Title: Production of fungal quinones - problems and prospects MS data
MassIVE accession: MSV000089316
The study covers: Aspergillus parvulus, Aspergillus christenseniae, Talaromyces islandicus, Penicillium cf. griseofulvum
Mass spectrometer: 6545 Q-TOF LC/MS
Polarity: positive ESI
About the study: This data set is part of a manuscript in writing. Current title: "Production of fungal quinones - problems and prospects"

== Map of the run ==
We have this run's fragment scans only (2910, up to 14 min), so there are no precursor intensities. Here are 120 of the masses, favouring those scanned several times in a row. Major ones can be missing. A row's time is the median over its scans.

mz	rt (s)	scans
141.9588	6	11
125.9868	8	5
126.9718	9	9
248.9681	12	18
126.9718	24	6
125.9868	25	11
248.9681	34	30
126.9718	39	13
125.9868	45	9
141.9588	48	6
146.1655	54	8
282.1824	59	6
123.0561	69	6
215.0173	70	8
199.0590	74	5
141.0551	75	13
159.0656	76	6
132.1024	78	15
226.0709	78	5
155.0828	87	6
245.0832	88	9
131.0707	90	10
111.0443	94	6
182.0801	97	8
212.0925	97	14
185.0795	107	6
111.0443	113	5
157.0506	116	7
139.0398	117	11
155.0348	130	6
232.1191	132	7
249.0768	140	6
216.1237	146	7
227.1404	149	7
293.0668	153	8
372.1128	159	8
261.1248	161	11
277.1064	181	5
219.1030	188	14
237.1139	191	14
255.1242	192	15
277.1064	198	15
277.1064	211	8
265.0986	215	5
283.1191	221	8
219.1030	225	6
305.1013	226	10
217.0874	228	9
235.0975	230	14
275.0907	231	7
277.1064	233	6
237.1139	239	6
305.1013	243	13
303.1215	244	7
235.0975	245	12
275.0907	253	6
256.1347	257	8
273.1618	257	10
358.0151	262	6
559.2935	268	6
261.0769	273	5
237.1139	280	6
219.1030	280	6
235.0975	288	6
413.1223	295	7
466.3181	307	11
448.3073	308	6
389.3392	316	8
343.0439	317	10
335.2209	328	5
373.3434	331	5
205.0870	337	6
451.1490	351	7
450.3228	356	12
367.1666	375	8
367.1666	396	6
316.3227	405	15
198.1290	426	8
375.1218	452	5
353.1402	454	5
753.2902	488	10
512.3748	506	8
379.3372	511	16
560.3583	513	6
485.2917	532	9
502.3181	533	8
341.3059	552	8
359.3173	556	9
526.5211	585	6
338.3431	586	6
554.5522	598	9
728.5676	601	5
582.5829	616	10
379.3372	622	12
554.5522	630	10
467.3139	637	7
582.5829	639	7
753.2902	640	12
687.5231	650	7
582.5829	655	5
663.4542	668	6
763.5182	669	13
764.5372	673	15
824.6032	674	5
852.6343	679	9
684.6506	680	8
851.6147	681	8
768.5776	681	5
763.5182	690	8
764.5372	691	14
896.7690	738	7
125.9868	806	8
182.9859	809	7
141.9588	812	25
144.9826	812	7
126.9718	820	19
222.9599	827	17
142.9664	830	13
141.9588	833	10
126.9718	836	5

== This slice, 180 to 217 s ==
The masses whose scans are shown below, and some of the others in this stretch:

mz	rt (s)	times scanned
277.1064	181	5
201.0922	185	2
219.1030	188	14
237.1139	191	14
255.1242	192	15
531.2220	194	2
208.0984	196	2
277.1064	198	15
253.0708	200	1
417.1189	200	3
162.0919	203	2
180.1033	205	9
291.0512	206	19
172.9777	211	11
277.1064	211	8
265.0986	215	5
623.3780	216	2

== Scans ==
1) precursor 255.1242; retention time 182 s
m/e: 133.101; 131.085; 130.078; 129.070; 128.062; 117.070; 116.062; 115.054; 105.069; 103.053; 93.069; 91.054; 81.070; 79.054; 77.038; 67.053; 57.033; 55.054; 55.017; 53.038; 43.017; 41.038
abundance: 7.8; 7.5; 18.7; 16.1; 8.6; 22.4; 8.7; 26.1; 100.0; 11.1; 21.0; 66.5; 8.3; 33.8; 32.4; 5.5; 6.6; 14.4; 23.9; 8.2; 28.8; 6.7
Ion C13H19O5+, likely [M+H]+ of C13H18O5; structure open. Estimated probability 0.99.
Peaks:
- m/z 41.038 C3H5+
- m/z 43.017 C2H3O+
- m/z 53.038 C4H5+
- m/z 55.017 C3H3O+
- m/z 55.054 C4H7+
- m/z 57.033 C3H5O+
- m/z 67.053 C5H7+
- m/z 77.038 C6H5+
- m/z 79.054 C6H7+
- m/z 81.070 C6H9+
- m/z 91.054 C7H7+
- m/z 93.069 C7H9+
- m/z 103.053 C8H7+
- m/z 105.069 C8H9+
- m/z 115.054 C9H7+
- m/z 117.070 C9H9+
- m/z 129.070 C10H9+
- m/z 130.078 C10H10+•
- m/z 131.085 C10H11+
- m/z 133.101 C10H13+

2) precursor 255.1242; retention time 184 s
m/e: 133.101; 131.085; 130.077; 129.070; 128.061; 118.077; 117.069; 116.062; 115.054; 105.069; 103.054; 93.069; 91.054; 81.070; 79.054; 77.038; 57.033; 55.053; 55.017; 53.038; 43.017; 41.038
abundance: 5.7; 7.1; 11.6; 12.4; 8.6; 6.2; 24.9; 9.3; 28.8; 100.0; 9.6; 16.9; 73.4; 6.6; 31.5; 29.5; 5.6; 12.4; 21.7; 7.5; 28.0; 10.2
Ion C13H19O5+, likely [M+H]+ of C13H18O5; structure open. Estimated probability 0.99.
Peaks:
- m/z 41.038 C3H5+
- m/z 43.017 C2H3O+
- m/z 53.038 C4H5+
- m/z 55.017 C3H3O+
- m/z 55.053 C4H7+
- m/z 57.033 C3H5O+
- m/z 77.038 C6H5+
- m/z 79.054 C6H7+
- m/z 81.070 C6H9+
- m/z 91.054 C7H7+
- m/z 93.069 C7H9+
- m/z 103.054 C8H7+
- m/z 105.069 C8H9+
- m/z 115.054 C9H7+
- m/z 117.069 C9H9+
- m/z 129.070 C10H9+
- m/z 130.077 C10H10+•
- m/z 131.085 C10H11+
- m/z 133.101 C10H13+

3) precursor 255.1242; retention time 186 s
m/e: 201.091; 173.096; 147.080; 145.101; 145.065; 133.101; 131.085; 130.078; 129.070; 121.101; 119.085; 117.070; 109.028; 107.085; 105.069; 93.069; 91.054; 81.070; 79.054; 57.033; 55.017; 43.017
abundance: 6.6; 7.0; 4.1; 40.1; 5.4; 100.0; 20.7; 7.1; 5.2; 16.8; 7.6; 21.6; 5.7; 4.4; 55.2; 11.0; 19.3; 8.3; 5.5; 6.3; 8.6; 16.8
Ion C13H19O5+, likely [M+H]+ of C13H18O5; structure open. Estimated probability 0.99.
Peaks:
- m/z 43.017 C2H3O+
- m/z 55.017 C3H3O+
- m/z 57.033 C3H5O+
- m/z 79.054 C6H7+
- m/z 81.070 C6H9+
- m/z 91.054 C7H7+
- m/z 93.069 C7H9+
- m/z 105.069 C8H9+
- m/z 107.085 C8H11+
- m/z 109.028 C6H5O2+
- m/z 117.070 C9H9+
- m/z 119.085 C9H11+
- m/z 121.101 C9H13+
- m/z 129.070 C10H9+
- m/z 131.085 C10H11+
- m/z 133.101 C10H13+
- m/z 145.065 C10H9O+
- m/z 145.101 C11H13+
- m/z 147.080 C10H11O+
- m/z 173.096 C12H13O+
- m/z 201.091 C13H13O2+

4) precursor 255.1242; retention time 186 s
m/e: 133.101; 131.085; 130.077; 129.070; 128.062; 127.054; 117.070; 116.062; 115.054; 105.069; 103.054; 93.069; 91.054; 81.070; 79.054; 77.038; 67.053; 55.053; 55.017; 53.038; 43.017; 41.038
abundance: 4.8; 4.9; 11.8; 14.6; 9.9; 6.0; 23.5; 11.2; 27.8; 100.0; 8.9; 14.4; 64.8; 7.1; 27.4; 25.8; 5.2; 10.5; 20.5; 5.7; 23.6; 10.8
Ion C13H19O5+, likely [M+H]+ of C13H18O5; structure open. Estimated probability 0.99.
Peaks:
- m/z 41.038 C3H5+
- m/z 43.017 C2H3O+
- m/z 53.038 C4H5+
- m/z 55.017 C3H3O+
- m/z 55.053 C4H7+
- m/z 67.053 C5H7+
- m/z 77.038 C6H5+
- m/z 79.054 C6H7+
- m/z 81.070 C6H9+
- m/z 91.054 C7H7+
- m/z 93.069 C7H9+
- m/z 103.054 C8H7+
- m/z 105.069 C8H9+
- m/z 115.054 C9H7+
- m/z 116.062 C9H8+•
- m/z 117.070 C9H9+
- m/z 127.054 C10H7+
- m/z 129.070 C10H9+
- m/z 130.077 C10H10+•
- m/z 131.085 C10H11+
- m/z 133.101 C10H13+

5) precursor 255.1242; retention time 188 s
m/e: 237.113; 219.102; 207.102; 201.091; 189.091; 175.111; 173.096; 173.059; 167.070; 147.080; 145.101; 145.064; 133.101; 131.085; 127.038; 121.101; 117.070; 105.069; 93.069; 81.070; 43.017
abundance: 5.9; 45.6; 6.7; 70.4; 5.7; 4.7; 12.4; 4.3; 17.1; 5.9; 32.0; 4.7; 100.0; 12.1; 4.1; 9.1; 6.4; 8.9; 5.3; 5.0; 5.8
Ion C13H19O5+, likely [M+H]+ of C13H18O5; structure open. Estimated probability 0.97.
Peaks:
- m/z 43.017 C2H3O+
- m/z 81.070 C6H9+
- m/z 93.069 C7H9+
- m/z 105.069 C8H9+
- m/z 117.070 C9H9+
- m/z 121.101 C9H13+
- m/z 127.038 C6H7O3+
- m/z 131.085 C10H11+
- m/z 133.101 C10H13+
- m/z 145.064 C10H9O+
- m/z 145.101 C11H13+
- m/z 147.080 C10H11O+
- m/z 167.070 C9H11O3+
- m/z 173.059 C11H9O2+
- m/z 173.096 C12H13O+
- m/z 175.111 C12H15O+
- m/z 189.091 C12H13O2+
- m/z 201.091 C13H13O2+
- m/z 207.102 C12H15O3+
- m/z 219.102 C13H15O3+

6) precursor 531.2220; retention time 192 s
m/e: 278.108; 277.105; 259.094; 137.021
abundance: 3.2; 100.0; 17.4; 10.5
Comes out with scan 1, and the two masses fit one molecule, C13H18O5, as [M+H]+ there and [2M+Na]+ here. So this ion is probably C26H36NaO10+.
Peaks:
- m/z 137.021 C5H6NaO3+
- m/z 277.105 C15H17O5+

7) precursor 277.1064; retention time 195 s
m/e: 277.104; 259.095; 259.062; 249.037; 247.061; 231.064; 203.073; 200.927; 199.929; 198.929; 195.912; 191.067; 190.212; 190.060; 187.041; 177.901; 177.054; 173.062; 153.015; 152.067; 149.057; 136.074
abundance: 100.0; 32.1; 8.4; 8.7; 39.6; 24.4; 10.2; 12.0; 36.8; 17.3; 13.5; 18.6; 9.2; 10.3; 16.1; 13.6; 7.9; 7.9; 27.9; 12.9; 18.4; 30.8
Tentative composition C13H18NaO5+. A better scan would help confirm this.

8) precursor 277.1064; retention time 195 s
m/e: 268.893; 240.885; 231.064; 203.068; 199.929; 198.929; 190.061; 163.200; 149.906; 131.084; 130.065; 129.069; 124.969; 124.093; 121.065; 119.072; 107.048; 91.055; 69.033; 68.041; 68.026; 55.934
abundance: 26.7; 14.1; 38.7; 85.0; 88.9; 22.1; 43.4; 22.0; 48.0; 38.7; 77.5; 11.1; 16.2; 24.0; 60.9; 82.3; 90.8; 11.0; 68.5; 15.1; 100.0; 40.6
Ion formula C13H18NaO5+; adduct and structure open. This ion alone may not settle the call.

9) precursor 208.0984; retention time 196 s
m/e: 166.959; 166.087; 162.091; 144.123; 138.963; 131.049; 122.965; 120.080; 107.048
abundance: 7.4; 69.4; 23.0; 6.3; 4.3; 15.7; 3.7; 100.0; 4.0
Likely N-acetylphenylalanine, CC(=O)NC(Cc1ccccc1)C(=O)O (C11H13NO3, [M+H]+). Estimated probability 0.72. Class: Carboxylic acids and derivatives. A better scan would help confirm this.
Chance of each structure for C11H13NO3 [M+H]+:
- N-acetylphenylalanine, CC(=O)NC(Cc1ccccc1)C(=O)O 0.72
- 2-acetamido-2-cyclohepta-2,4,6-trien-1-ylacetic acid, CC(=O)NC(C(=O)O)C1C=CC=CC=C1 0.04
- something else 0.24
Peaks:
- m/z 120.080 C8H10N+ phenylalanine immonium
- m/z 131.049 C9H7O+
- m/z 162.091 C10H12NO+

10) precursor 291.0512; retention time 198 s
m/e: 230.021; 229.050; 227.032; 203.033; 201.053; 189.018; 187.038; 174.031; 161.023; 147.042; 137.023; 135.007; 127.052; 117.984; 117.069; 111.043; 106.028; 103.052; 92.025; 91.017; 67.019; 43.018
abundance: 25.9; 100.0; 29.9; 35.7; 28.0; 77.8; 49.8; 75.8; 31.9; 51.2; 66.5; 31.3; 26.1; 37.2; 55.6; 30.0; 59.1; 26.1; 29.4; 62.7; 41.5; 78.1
Ion C14H11O7+, likely [M+H]+ of C14H10O7; structure open. Estimated probability 0.94.
Peaks:
- m/z 43.018 C2H3O+
- m/z 92.025 C6H4O+•
- m/z 111.043 C6H7O2+
- m/z 137.023 C7H5O3+
- m/z 161.023 C9H5O3+
- m/z 174.031 C10H6O3+•
- m/z 187.038 C11H7O3+
- m/z 201.053 C12H9O3+
- m/z 203.033 C11H7O4+
- m/z 227.032 C13H7O4+
- m/z 229.050 C13H9O4+

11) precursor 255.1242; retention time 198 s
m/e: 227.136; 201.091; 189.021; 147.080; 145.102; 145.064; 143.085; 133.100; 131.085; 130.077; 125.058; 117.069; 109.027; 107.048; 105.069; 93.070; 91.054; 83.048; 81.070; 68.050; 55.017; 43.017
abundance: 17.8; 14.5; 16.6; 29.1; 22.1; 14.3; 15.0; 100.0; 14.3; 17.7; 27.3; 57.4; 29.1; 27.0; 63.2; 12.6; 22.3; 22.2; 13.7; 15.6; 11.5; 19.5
Ion C13H19O5+, likely [M+H]+ of C13H18O5; structure open. Estimated probability 0.92.
Peaks:
- m/z 43.017 C2H3O+
- m/z 55.017 C3H3O+
- m/z 81.070 C6H9+
- m/z 83.048 C5H7O+
- m/z 91.054 C7H7+
- m/z 93.070 C7H9+
- m/z 105.069 C8H9+
- m/z 107.048 C7H7O+
- m/z 109.027 C6H5O2+
- m/z 117.069 C9H9+
- m/z 130.077 C10H10+•
- m/z 131.085 C10H11+
- m/z 133.100 C10H13+
- m/z 143.085 C11H11+
- m/z 145.064 C10H9O+
- m/z 147.080 C10H11O+
- m/z 201.091 C13H13O2+

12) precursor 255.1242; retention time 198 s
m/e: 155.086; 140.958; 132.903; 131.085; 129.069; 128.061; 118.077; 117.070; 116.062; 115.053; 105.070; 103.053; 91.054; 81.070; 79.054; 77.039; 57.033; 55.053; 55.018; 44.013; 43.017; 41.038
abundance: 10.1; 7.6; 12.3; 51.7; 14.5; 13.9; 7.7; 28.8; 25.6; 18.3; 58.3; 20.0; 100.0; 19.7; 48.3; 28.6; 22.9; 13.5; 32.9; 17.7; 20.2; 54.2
Ion C13H19O5+, likely [M+H]+ of C13H18O5; structure open. Estimated probability 0.96.
Peaks:
- m/z 41.038 C3H5+
- m/z 55.018 C3H3O+
- m/z 55.053 C4H7+
- m/z 57.033 C3H5O+
- m/z 77.039 C6H5+
- m/z 79.054 C6H7+
- m/z 81.070 C6H9+
- m/z 91.054 C7H7+
- m/z 105.070 C8H9+
- m/z 115.053 C9H7+
- m/z 116.062 C9H8+•
- m/z 117.070 C9H9+
- m/z 128.061 C10H8+•
- m/z 129.069 C10H9+
- m/z 131.085 C10H11+
- m/z 155.086 C12H11+

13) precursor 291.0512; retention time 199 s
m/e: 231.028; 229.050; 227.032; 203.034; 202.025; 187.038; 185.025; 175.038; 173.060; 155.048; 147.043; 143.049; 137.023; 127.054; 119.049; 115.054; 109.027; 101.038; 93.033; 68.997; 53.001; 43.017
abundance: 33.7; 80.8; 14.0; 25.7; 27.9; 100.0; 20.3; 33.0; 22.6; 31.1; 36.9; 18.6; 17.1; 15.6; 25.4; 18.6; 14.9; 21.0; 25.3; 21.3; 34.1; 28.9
Ion formula C14H11O7+; adduct and structure open. Estimated probability 0.97.
Peaks:
- m/z 43.017 C2H3O+
- m/z 53.001 C3HO+
- m/z 68.997 C3HO2+
- m/z 93.033 C6H5O+
- m/z 101.038 C8H5+
- m/z 109.027 C6H5O2+
- m/z 115.054 C9H7+
- m/z 119.049 C8H7O+
- m/z 127.054 C10H7+
- m/z 137.023 C7H5O3+
- m/z 143.049 C10H7O+
- m/z 147.043 C9H7O2+
- m/z 155.048 C11H7O+
- m/z 173.060 C11H9O2+
- m/z 175.038 C10H7O3+
- m/z 187.038 C11H7O3+
- m/z 202.025 C11H6O4+•
- m/z 203.034 C11H7O4+
- m/z 227.032 C13H7O4+
- m/z 229.050 C13H9O4+
- m/z 231.028 C12H7O5+

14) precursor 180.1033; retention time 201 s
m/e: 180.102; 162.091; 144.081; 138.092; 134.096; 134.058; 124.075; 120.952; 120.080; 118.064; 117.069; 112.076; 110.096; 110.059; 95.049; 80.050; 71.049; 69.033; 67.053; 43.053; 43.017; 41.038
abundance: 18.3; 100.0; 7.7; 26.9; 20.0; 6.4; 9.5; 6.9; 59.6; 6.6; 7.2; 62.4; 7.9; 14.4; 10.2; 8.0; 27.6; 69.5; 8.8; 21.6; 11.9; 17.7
Ion C10H14NO2+, likely [M+H]+ of C10H13NO2; structure open. Estimated probability 0.91.
Peaks:
- m/z 41.038 C3H5+
- m/z 43.053 C3H7+
- m/z 67.053 C5H7+
- m/z 69.033 C4H5O+
- m/z 71.049 C4H7O+
- m/z 80.050 C5H6N+
- m/z 95.049 C6H7O+
- m/z 110.059 C6H8NO+
- m/z 110.096 C7H12N+
- m/z 112.076 C6H10NO+
- m/z 117.069 C9H9+
- m/z 120.080 C8H10N+
- m/z 124.075 C7H10NO+
- m/z 134.096 C9H12N+
- m/z 138.092 C8H12NO+
- m/z 144.081 C10H10N+
- m/z 162.091 C10H12NO+
- m/z 180.102 C10H14NO2+ precursor

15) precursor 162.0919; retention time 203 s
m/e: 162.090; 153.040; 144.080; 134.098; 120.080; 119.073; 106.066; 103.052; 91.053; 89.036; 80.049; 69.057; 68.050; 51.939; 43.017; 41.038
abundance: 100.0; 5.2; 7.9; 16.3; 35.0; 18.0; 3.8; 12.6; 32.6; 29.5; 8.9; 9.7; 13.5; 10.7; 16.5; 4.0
Ion C10H12NO+, likely [M+H]+ of C10H11NO; structure open. Estimated probability 0.90.
Peaks:
- m/z 41.038 C3H5+
- m/z 43.017 C2H3O+
- m/z 68.050 C4H6N+
- m/z 80.049 C5H6N+
- m/z 91.053 C7H7+
- m/z 119.073 C8H9N+•
- m/z 120.080 C8H10N+
- m/z 144.080 C10H10N+
- m/z 162.090 C10H12NO+ precursor

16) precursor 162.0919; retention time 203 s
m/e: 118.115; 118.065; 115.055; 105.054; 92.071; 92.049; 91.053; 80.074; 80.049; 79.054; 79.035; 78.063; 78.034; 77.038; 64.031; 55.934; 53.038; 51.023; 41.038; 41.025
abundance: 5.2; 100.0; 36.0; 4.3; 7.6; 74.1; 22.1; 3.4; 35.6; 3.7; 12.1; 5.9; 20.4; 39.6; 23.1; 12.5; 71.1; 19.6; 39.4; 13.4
Ion formula C10H12NO+; adduct and structure open. Estimated probability 0.98.
Peaks:
- m/z 41.038 C3H5+
- m/z 51.023 C4H3+
- m/z 53.038 C4H5+
- m/z 64.031 C5H4+•
- m/z 77.038 C6H5+
- m/z 78.034 C5H4N+
- m/z 80.049 C5H6N+
- m/z 91.053 C7H7+
- m/z 92.049 C6H6N+
- m/z 118.065 C8H8N+

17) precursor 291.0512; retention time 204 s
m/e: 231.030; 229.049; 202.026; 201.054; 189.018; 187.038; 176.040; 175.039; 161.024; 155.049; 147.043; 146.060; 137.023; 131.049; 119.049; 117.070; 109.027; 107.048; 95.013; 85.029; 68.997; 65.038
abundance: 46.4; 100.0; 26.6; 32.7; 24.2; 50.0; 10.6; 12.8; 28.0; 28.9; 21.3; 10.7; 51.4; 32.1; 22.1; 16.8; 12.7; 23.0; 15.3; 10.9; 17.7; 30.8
Ion formula C14H11O7+; adduct and structure open. Estimated probability 0.98.
Peaks:
- m/z 65.038 C5H5+
- m/z 68.997 C3HO2+
- m/z 85.029 C4H5O2+
- m/z 95.013 C5H3O2+
- m/z 107.048 C7H7O+
- m/z 109.027 C6H5O2+
- m/z 119.049 C8H7O+
- m/z 131.049 C9H7O+
- m/z 137.023 C7H5O3+
- m/z 147.043 C9H7O2+
- m/z 155.049 C11H7O+
- m/z 161.024 C9H5O3+
- m/z 175.039 C10H7O3+
- m/z 187.038 C11H7O3+
- m/z 201.054 C12H9O3+
- m/z 202.026 C11H6O4+•
- m/z 229.049 C13H9O4+

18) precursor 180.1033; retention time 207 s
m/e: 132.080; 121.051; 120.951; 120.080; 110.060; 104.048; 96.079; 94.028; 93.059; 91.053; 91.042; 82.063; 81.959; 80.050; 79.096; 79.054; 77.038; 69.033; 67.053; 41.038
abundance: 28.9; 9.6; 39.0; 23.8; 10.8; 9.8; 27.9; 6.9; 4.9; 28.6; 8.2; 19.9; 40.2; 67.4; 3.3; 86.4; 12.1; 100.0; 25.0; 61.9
Ion formula C10H14NO2+; adduct and structure open. Estimated probability 0.91.
Peaks:
- m/z 41.038 C3H5+
- m/z 67.053 C5H7+
- m/z 69.033 C4H5O+
- m/z 77.038 C6H5+
- m/z 79.054 C6H7+
- m/z 80.050 C5H6N+
- m/z 91.053 C7H7+
- m/z 94.028 C5H4NO+
- m/z 96.079 C6H10N+
- m/z 104.048 C7H6N+
- m/z 110.060 C6H8NO+
- m/z 120.080 C8H10N+
- m/z 132.080 C9H10N+

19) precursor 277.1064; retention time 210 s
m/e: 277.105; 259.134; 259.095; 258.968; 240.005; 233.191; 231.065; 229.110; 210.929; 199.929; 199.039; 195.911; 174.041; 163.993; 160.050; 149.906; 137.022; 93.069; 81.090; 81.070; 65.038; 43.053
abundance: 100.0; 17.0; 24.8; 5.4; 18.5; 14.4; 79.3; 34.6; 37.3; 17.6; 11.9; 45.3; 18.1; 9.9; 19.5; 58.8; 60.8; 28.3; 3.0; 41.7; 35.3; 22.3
Small ions: 93.069 C7H9+, 81.070 C6H9+, 65.038 C5H5+, 43.053 C3H7+.

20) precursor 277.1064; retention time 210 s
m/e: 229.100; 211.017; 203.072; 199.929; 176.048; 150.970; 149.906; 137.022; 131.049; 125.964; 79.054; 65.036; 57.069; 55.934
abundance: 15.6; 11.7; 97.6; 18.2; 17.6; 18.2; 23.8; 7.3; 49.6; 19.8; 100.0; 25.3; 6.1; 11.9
Tentative composition C13H18NaO5+.

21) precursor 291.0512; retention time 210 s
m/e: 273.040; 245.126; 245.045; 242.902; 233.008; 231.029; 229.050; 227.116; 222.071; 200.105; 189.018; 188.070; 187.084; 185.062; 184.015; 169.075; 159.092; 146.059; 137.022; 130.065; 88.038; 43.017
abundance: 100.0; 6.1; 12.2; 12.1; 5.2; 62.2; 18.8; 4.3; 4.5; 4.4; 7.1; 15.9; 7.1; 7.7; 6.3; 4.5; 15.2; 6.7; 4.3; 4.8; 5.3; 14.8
Tentative composition C14H11O7+.

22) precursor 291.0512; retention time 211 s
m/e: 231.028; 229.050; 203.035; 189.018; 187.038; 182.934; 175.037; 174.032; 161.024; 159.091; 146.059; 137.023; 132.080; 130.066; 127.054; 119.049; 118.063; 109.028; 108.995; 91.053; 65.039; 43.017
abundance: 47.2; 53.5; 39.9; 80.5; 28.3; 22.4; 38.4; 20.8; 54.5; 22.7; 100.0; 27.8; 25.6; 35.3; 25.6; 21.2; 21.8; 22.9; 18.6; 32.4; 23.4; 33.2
Tentative composition C14H11O7+.

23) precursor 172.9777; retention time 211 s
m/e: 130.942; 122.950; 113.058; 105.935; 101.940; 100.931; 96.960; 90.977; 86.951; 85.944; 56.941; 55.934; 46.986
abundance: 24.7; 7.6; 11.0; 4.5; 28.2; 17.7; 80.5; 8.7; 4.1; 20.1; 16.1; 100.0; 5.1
Reads as inorganic or metal-containing ion. Estimated probability 0.80.

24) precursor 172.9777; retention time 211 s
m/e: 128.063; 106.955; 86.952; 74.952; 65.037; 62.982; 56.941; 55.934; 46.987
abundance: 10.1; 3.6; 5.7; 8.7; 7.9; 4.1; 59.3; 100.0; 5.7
Reads as inorganic or metal-containing ion. Estimated probability 0.80.

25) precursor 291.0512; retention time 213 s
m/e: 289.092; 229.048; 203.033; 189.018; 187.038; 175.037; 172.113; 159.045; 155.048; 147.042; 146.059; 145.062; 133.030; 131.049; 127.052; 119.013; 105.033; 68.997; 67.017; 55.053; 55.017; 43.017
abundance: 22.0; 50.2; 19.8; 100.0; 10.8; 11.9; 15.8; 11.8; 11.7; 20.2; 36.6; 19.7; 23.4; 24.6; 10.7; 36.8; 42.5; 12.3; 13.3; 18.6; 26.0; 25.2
Tentative composition C14H11O7+. Estimated probability 0.61.
Chance of each structure for C14H10O7 [M+H]+:
- COC(=O)c1c(O)c(O)cc2oc3cc(C)oc(=O)c3c12 0.10
- something else 0.90
Peaks:
- m/z 55.017 C3H3O+
- m/z 67.017 C4H3O+
- m/z 68.997 C3HO2+
- m/z 105.033 C7H5O+
- m/z 131.049 C9H7O+
- m/z 155.048 C11H7O+
- m/z 187.038 C11H7O3+
- m/z 203.033 C11H7O4+
- m/z 229.048 C13H9O4+

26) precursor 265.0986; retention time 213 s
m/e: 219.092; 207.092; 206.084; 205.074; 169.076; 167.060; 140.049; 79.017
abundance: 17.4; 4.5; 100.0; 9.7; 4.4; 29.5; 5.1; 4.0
Likely Perlolyrine, OCc1ccc(-c2nccc3c2[nH]c2ccccc23)o1 (C16H12N2O2, [M+H]+). Estimated probability 0.76.
Chance of each structure for C16H12N2O2 [M+H]+:
- Perlolyrine, OCc1ccc(-c2nccc3c2[nH]c2ccccc23)o1 0.76
- [2-(9H-pyrido[3,4-b]indol-1-yl)furan-3-yl]methanol, OCc1ccoc1-c1nccc2c1[nH]c1ccccc12 0.03
- something else 0.21
Peaks:
- m/z 79.017 C5H3O+
- m/z 140.049 C10H6N+
- m/z 167.060 C11H7N2+ (*c1nccc2c1[nH]c1ccccc12)
- m/z 169.076 C11H9N2+ (*c1nccc2c1[nH]c1ccccc12)
- m/z 206.084 C14H10N2+•
- m/z 207.092 C14H11N2+
- m/z 219.092 C15H11N2+

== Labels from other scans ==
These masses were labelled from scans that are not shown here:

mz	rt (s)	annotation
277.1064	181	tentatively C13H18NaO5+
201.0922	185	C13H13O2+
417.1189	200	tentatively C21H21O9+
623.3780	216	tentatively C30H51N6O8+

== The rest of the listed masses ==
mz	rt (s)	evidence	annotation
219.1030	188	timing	probably [M+H-2H2O]+ of the molecule that gives 255.1242 (C13H18O5)
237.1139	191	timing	probably [M+H-H2O]+ of the molecule that gives 255.1242 (C13H18O5)
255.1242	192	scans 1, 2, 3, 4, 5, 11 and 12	probably C13H18O5 [M+H]+
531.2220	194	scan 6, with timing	probably [2M+Na]+ of the molecule that gives 255.1242 (C13H18O5)
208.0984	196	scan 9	likely N-acetylphenylalanine, C11H13NO3 [M+H]+
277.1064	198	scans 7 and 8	tentatively C13H18NaO5+
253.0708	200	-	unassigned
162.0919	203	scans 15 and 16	probably C10H11NO [M+H]+
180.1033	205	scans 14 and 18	probably C10H13NO2 [M+H]+
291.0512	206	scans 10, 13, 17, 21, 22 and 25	probably C14H10O7 [M+H]+
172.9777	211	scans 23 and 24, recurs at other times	probably an inorganic or metal-containing ion (perhaps background, or a peak's tail)
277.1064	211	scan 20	tentatively C13H18NaO5+
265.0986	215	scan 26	likely Perlolyrine, C16H12N2O2 [M+H]+

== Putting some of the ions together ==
- At 192 s, 4 masses probably come from one molecule, C13H18O5: 255.1242 [M+H]+, 237.1139 [M+H-H2O]+, 219.1030 [M+H-2H2O]+ and 531.2220 [2M+Na]+.